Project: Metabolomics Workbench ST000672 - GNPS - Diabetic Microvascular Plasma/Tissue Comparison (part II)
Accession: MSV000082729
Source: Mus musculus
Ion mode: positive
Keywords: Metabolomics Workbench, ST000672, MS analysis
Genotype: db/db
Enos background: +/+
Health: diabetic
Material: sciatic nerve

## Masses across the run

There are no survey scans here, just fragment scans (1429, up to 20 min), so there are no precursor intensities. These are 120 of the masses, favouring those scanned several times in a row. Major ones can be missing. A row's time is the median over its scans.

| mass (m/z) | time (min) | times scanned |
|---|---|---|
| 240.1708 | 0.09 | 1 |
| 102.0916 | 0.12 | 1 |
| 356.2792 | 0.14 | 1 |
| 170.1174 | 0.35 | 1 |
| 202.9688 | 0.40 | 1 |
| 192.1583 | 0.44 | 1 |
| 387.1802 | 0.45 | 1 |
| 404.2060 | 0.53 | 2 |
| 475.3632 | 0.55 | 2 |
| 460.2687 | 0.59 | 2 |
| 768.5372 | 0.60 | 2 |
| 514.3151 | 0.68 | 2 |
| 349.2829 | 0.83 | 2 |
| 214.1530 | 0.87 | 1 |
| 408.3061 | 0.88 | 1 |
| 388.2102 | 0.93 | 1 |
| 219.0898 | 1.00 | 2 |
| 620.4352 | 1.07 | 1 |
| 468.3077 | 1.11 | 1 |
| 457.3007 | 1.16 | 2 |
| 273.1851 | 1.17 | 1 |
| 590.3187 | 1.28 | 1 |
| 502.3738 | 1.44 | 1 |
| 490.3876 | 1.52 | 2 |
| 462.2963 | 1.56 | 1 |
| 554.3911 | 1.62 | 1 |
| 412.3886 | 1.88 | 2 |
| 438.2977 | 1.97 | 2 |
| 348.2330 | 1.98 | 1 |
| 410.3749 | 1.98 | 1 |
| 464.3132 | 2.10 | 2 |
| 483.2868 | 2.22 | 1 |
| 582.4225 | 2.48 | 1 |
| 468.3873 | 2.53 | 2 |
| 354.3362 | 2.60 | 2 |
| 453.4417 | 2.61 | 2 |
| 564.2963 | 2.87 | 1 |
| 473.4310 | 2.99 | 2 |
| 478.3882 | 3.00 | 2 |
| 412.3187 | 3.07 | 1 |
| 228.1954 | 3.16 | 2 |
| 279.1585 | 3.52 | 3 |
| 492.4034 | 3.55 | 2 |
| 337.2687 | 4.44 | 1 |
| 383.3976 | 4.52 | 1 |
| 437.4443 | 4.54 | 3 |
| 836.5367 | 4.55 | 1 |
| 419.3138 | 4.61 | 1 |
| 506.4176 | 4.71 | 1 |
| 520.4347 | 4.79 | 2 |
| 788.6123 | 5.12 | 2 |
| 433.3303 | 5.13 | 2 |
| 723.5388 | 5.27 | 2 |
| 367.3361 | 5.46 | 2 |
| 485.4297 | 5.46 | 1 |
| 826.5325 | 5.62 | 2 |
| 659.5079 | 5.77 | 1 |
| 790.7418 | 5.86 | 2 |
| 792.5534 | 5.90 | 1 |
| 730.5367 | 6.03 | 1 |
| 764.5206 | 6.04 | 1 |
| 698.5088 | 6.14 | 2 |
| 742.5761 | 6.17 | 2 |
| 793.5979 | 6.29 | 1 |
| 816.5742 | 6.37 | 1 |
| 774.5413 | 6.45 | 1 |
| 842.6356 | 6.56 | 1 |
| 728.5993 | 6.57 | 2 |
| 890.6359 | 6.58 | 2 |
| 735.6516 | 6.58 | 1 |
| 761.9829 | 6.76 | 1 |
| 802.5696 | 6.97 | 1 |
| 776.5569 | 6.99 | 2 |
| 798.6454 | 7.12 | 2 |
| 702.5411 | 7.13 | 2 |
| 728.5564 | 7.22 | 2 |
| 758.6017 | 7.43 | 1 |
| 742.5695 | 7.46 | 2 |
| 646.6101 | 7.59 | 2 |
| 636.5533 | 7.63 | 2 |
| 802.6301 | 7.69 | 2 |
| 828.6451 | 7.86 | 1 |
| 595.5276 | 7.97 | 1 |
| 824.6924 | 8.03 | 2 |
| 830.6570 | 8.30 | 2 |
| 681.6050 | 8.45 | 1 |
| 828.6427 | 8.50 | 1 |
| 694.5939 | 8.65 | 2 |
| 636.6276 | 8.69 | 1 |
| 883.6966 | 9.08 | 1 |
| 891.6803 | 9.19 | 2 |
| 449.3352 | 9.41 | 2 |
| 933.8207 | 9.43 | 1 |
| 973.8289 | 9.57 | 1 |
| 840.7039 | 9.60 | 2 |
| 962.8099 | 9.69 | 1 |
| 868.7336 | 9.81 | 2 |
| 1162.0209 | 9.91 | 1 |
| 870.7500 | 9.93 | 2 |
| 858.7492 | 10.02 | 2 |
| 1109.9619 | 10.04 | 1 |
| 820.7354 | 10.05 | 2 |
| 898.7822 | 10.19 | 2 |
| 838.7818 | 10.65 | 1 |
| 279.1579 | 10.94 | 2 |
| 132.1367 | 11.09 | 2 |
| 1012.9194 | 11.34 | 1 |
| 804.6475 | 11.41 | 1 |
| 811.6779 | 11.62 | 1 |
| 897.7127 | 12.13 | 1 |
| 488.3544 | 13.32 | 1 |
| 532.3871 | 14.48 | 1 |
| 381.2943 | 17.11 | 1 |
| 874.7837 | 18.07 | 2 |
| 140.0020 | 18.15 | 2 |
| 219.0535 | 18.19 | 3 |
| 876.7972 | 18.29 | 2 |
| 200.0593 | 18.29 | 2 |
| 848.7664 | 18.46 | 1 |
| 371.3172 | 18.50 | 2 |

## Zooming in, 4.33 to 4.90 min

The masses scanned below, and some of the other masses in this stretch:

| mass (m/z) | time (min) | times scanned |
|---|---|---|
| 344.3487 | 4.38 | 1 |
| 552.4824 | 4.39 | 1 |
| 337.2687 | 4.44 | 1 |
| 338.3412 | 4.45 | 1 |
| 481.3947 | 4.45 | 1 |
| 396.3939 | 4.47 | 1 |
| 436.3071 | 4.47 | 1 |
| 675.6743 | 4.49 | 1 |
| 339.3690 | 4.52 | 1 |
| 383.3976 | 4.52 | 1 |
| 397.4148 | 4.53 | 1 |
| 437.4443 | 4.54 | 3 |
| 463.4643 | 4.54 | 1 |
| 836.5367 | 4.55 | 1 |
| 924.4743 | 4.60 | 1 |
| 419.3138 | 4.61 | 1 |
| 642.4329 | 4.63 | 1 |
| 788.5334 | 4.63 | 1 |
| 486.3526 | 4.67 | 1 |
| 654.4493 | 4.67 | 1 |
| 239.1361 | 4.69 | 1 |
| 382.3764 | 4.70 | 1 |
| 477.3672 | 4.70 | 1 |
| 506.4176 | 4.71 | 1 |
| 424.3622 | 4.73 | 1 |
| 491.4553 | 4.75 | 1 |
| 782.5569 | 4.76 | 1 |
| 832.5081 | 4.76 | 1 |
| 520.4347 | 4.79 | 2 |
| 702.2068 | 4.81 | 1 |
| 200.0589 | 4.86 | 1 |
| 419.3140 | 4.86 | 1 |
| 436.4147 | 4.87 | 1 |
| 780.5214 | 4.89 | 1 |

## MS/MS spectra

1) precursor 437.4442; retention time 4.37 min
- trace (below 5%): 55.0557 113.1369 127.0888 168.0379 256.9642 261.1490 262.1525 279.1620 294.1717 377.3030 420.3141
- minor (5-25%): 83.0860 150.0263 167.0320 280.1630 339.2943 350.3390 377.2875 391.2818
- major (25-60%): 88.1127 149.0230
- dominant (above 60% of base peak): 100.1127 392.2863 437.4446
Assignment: Ion C28H57N2O+, likely [M+H]+ of C28H56N2O; structure open.

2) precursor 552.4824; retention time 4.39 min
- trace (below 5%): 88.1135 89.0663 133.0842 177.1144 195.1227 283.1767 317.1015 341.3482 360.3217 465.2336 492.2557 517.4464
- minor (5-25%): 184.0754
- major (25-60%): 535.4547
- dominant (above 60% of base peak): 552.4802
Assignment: Tentatively CCCCCCCCCCCCCCCCCCOCCOCCOCCOCCOCCOCCO or a related isomer (C30H62O7, [M+NH4]+). Confidence 0.51.
Assigned peaks:
195.1227: C8H19O5+
283.1767: C12H27O7+
517.4464: C30H61O6+ (H2O + NH3 lost)
535.4547: C30H63O7+ (NH3 lost)
552.4802: precursor

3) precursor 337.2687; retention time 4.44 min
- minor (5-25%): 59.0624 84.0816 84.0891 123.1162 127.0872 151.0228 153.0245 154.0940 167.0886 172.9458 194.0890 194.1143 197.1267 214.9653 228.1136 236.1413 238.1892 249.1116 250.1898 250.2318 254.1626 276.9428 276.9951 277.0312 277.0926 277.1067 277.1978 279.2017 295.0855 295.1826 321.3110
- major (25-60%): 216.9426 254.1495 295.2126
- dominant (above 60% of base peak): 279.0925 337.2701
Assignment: Fragments with one fitting formula: 127.0872 C6H11N2O+, 123.1162 C9H15+, 84.0816 C5H10N+.

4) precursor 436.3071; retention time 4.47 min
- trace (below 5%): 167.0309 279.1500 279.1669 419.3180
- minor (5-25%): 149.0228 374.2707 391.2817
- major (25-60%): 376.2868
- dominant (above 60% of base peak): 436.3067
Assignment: Precursor loses C2H4O2 to 376.2868. Candidate ion formulas, none certain: C25H42NO5+, score 0.15.

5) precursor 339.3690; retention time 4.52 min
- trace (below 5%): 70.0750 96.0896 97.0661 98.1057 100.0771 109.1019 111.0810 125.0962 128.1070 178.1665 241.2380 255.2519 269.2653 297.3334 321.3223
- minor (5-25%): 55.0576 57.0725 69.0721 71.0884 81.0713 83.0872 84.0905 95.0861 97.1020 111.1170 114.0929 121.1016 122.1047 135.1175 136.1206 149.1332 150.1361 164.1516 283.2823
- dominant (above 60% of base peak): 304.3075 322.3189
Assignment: Fragments with one fitting formula: 135.1175 C10H15+, 121.1016 C9H13+, 111.1170 C8H15+, 97.1020 C7H13+, 95.0861 C7H11+.

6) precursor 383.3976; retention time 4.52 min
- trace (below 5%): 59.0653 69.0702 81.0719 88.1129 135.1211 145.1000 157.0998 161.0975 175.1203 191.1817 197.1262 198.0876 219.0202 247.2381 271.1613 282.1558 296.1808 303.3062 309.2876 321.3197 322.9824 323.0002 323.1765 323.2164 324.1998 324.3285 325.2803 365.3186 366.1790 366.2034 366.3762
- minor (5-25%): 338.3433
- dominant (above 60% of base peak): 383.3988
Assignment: Ion C24H51N2O+, likely [M+H]+ of C24H50N2O; structure open.

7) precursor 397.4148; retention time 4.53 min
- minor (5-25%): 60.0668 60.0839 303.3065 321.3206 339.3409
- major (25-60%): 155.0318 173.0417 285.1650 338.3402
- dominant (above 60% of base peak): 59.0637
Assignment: Ion C25H53N2O+, likely [M]+ of C25H53N2O; structure open.

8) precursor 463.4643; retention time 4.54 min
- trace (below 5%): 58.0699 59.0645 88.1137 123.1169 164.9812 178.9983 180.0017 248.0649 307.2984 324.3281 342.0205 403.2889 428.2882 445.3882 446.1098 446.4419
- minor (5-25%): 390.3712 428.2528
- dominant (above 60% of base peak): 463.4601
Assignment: Precursor loses NH3 to 446.4419. Fragments with one fitting formula: 123.1169 C9H15+.

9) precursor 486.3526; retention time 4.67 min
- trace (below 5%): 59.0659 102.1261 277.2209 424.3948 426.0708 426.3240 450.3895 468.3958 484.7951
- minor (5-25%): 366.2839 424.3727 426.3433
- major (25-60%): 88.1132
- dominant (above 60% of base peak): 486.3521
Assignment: Ion formula probably C28H49NNaO4+. Another ion of the same compound would help confirm this. Confidence 0.77.
Assigned peaks:
88.1132: C5H14N+
486.3521: precursor

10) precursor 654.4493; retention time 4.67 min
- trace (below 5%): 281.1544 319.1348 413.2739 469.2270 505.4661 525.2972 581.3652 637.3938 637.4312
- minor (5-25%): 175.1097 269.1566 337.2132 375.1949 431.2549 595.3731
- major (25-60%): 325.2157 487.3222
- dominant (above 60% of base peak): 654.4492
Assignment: Ion C43H60NO4+, likely [M+NH4]+ of C43H56O4; structure open. Confidence 0.80.
Ranked candidates for C43H56O4 [M+NH4]+:
CC(C)(C)c1ccc(O)c(Cc2cc(C(C)(C)C)cc(Cc3cc(C(C)(C)C)cc(Cc4cc(C(C)(C)C)ccc4O)c3O)c2O)c1 0.28
CC(C)(C)c1cc(Cc2ccc(O)c(C(C)(C)C)c2)c(O)c(Cc2cc(C(C)(C)C)cc(Cc3ccc(O)c(C(C)(C)C)c3)c2O)c1 0.06
CC(C)(C)c1cc(C(c2ccc(O)c(C(C)(C)C)c2)C(C)(c2ccc(O)c(C(C)(C)C)c2)c2ccc(O)c(C(C)(C)C)c2)ccc1O 0.04
not listed 0.62
Assigned peaks:
281.1544: C19H21O2+
325.2157: C22H29O2+
375.1949: C25H27O3+
431.2549: C29H35O3+
487.3222: C33H43O3+ (C10H17NO lost)
525.2972: C35H41O4+ (C8H19N lost)
581.3652: C39H49O4+ (C4H11N lost)
654.4492: precursor

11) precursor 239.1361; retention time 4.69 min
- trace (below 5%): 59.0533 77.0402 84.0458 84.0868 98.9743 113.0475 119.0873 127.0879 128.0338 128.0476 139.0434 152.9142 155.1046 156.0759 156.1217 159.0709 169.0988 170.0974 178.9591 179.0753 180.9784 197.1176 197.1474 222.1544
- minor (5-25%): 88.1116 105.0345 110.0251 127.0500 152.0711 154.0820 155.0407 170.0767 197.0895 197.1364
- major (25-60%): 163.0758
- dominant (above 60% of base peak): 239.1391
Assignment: Ion formula probably C12H19N2O3+. The call may need more than this one scan.

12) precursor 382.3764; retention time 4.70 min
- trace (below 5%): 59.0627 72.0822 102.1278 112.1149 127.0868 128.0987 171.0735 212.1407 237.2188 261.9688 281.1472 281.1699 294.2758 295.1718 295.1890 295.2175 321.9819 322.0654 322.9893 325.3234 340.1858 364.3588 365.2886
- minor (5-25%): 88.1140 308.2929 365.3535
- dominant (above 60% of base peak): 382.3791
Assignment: Tentatively the lipid FA 16:1 amide of spermidine (C23H47N3O, [M+H]+). Confidence 0.59.
Assigned peaks:
102.1278: C6H16N+
127.0868: C6H11N2O+
308.2929: C20H38NO+ (C3H10N2 lost)
325.3234: C20H41N2O+ (C3H7N lost)
365.3535: C23H45N2O+ (NH3 lost)
382.3791: precursor

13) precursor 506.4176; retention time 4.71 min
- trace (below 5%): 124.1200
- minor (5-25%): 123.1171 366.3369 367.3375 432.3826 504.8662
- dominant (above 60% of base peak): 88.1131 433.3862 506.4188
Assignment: Fragments with one fitting formula: 123.1171 C9H15+, 88.1131 C5H14N+.

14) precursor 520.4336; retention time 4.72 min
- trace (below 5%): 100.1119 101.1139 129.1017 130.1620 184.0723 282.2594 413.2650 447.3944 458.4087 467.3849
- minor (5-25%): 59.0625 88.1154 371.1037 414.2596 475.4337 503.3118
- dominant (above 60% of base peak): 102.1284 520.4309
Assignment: Fragments with one fitting formula: 102.1284 C6H16N+. Candidate ion formulas, none certain: C32H58NO4+, score 0.25.

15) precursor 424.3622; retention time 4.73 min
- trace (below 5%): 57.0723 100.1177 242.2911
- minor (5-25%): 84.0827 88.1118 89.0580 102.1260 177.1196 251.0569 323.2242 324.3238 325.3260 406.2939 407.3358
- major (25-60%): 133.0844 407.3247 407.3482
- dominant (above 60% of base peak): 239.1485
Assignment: Composition C22H50NO6+; not identified further. This scan alone may not settle the call.

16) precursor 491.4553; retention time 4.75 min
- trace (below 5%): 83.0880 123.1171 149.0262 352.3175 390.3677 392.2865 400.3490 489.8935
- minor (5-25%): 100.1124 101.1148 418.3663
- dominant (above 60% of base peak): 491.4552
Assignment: Tentatively CCCCCCCCCCCCCCCCCCC1CC(=O)N(C2CC(C)(C)NC(C)(C)C2)C1=O or a related isomer (C31H58N2O2, [M+H]+). Confidence 0.70.
Assigned peaks:
100.1124: C6H14N+
123.1171: C9H15+
418.3663: C27H48NO2+ (C4H11N lost)
491.4552: precursor

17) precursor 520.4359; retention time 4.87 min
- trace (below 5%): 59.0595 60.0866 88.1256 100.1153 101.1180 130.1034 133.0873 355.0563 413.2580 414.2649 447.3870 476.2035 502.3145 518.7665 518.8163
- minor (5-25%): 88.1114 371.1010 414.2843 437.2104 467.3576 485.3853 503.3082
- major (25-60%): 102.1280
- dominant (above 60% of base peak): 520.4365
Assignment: Fragments with one fitting formula: 102.1280 C6H16N+, 88.1114 C5H14N+, 59.0595 C2H7N2+. Candidate ion formulas, none certain: C32H58NO4+, score 0.12.

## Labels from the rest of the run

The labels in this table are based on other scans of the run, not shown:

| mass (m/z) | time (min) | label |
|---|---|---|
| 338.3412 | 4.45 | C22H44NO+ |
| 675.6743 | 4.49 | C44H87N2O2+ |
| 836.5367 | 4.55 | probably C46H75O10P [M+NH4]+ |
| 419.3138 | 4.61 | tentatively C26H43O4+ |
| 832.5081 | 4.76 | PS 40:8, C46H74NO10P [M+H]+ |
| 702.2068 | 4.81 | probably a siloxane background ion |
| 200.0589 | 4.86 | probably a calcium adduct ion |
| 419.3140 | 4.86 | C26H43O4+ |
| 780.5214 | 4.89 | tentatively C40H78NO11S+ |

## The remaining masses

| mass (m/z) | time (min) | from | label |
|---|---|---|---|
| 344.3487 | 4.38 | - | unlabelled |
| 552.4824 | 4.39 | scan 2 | tentatively CCCCCCCCCCCCCCCCCCOCCOCCOCCOCCOCCOCCO or an isomer, C30H62O7 [M+NH4]+, usually a lab contaminant |
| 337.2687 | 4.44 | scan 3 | unlabelled |
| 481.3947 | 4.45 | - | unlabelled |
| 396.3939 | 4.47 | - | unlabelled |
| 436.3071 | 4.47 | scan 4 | unlabelled |
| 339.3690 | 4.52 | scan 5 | unlabelled |
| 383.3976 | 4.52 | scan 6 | probably C24H50N2O [M+H]+ |
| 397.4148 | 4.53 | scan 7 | probably C25H53N2O [M]+ |
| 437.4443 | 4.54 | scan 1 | probably C28H56N2O [M+H]+ |
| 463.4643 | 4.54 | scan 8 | unlabelled |
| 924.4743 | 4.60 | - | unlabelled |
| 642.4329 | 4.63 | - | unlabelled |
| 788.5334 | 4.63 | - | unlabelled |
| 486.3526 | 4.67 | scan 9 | tentatively C28H49NNaO4+ |
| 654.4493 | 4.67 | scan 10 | probably C43H56O4 [M+NH4]+ |
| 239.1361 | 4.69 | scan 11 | tentatively C12H19N2O3+ |
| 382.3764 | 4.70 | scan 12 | tentatively FA 16:1 amide of spermidine, C23H47N3O [M+H]+ |
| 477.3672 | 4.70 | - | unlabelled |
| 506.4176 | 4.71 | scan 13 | unlabelled |
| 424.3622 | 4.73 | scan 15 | probably C22H50NO6+ |
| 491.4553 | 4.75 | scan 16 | tentatively CCCCCCCCCCCCCCCCCCC1CC(=O)N(C2CC(C)(C)NC(C)(C)C2)C1=O or an isomer, C31H58N2O2 [M+H]+, usually a lab contaminant |
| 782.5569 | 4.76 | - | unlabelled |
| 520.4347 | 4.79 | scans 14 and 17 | unlabelled |
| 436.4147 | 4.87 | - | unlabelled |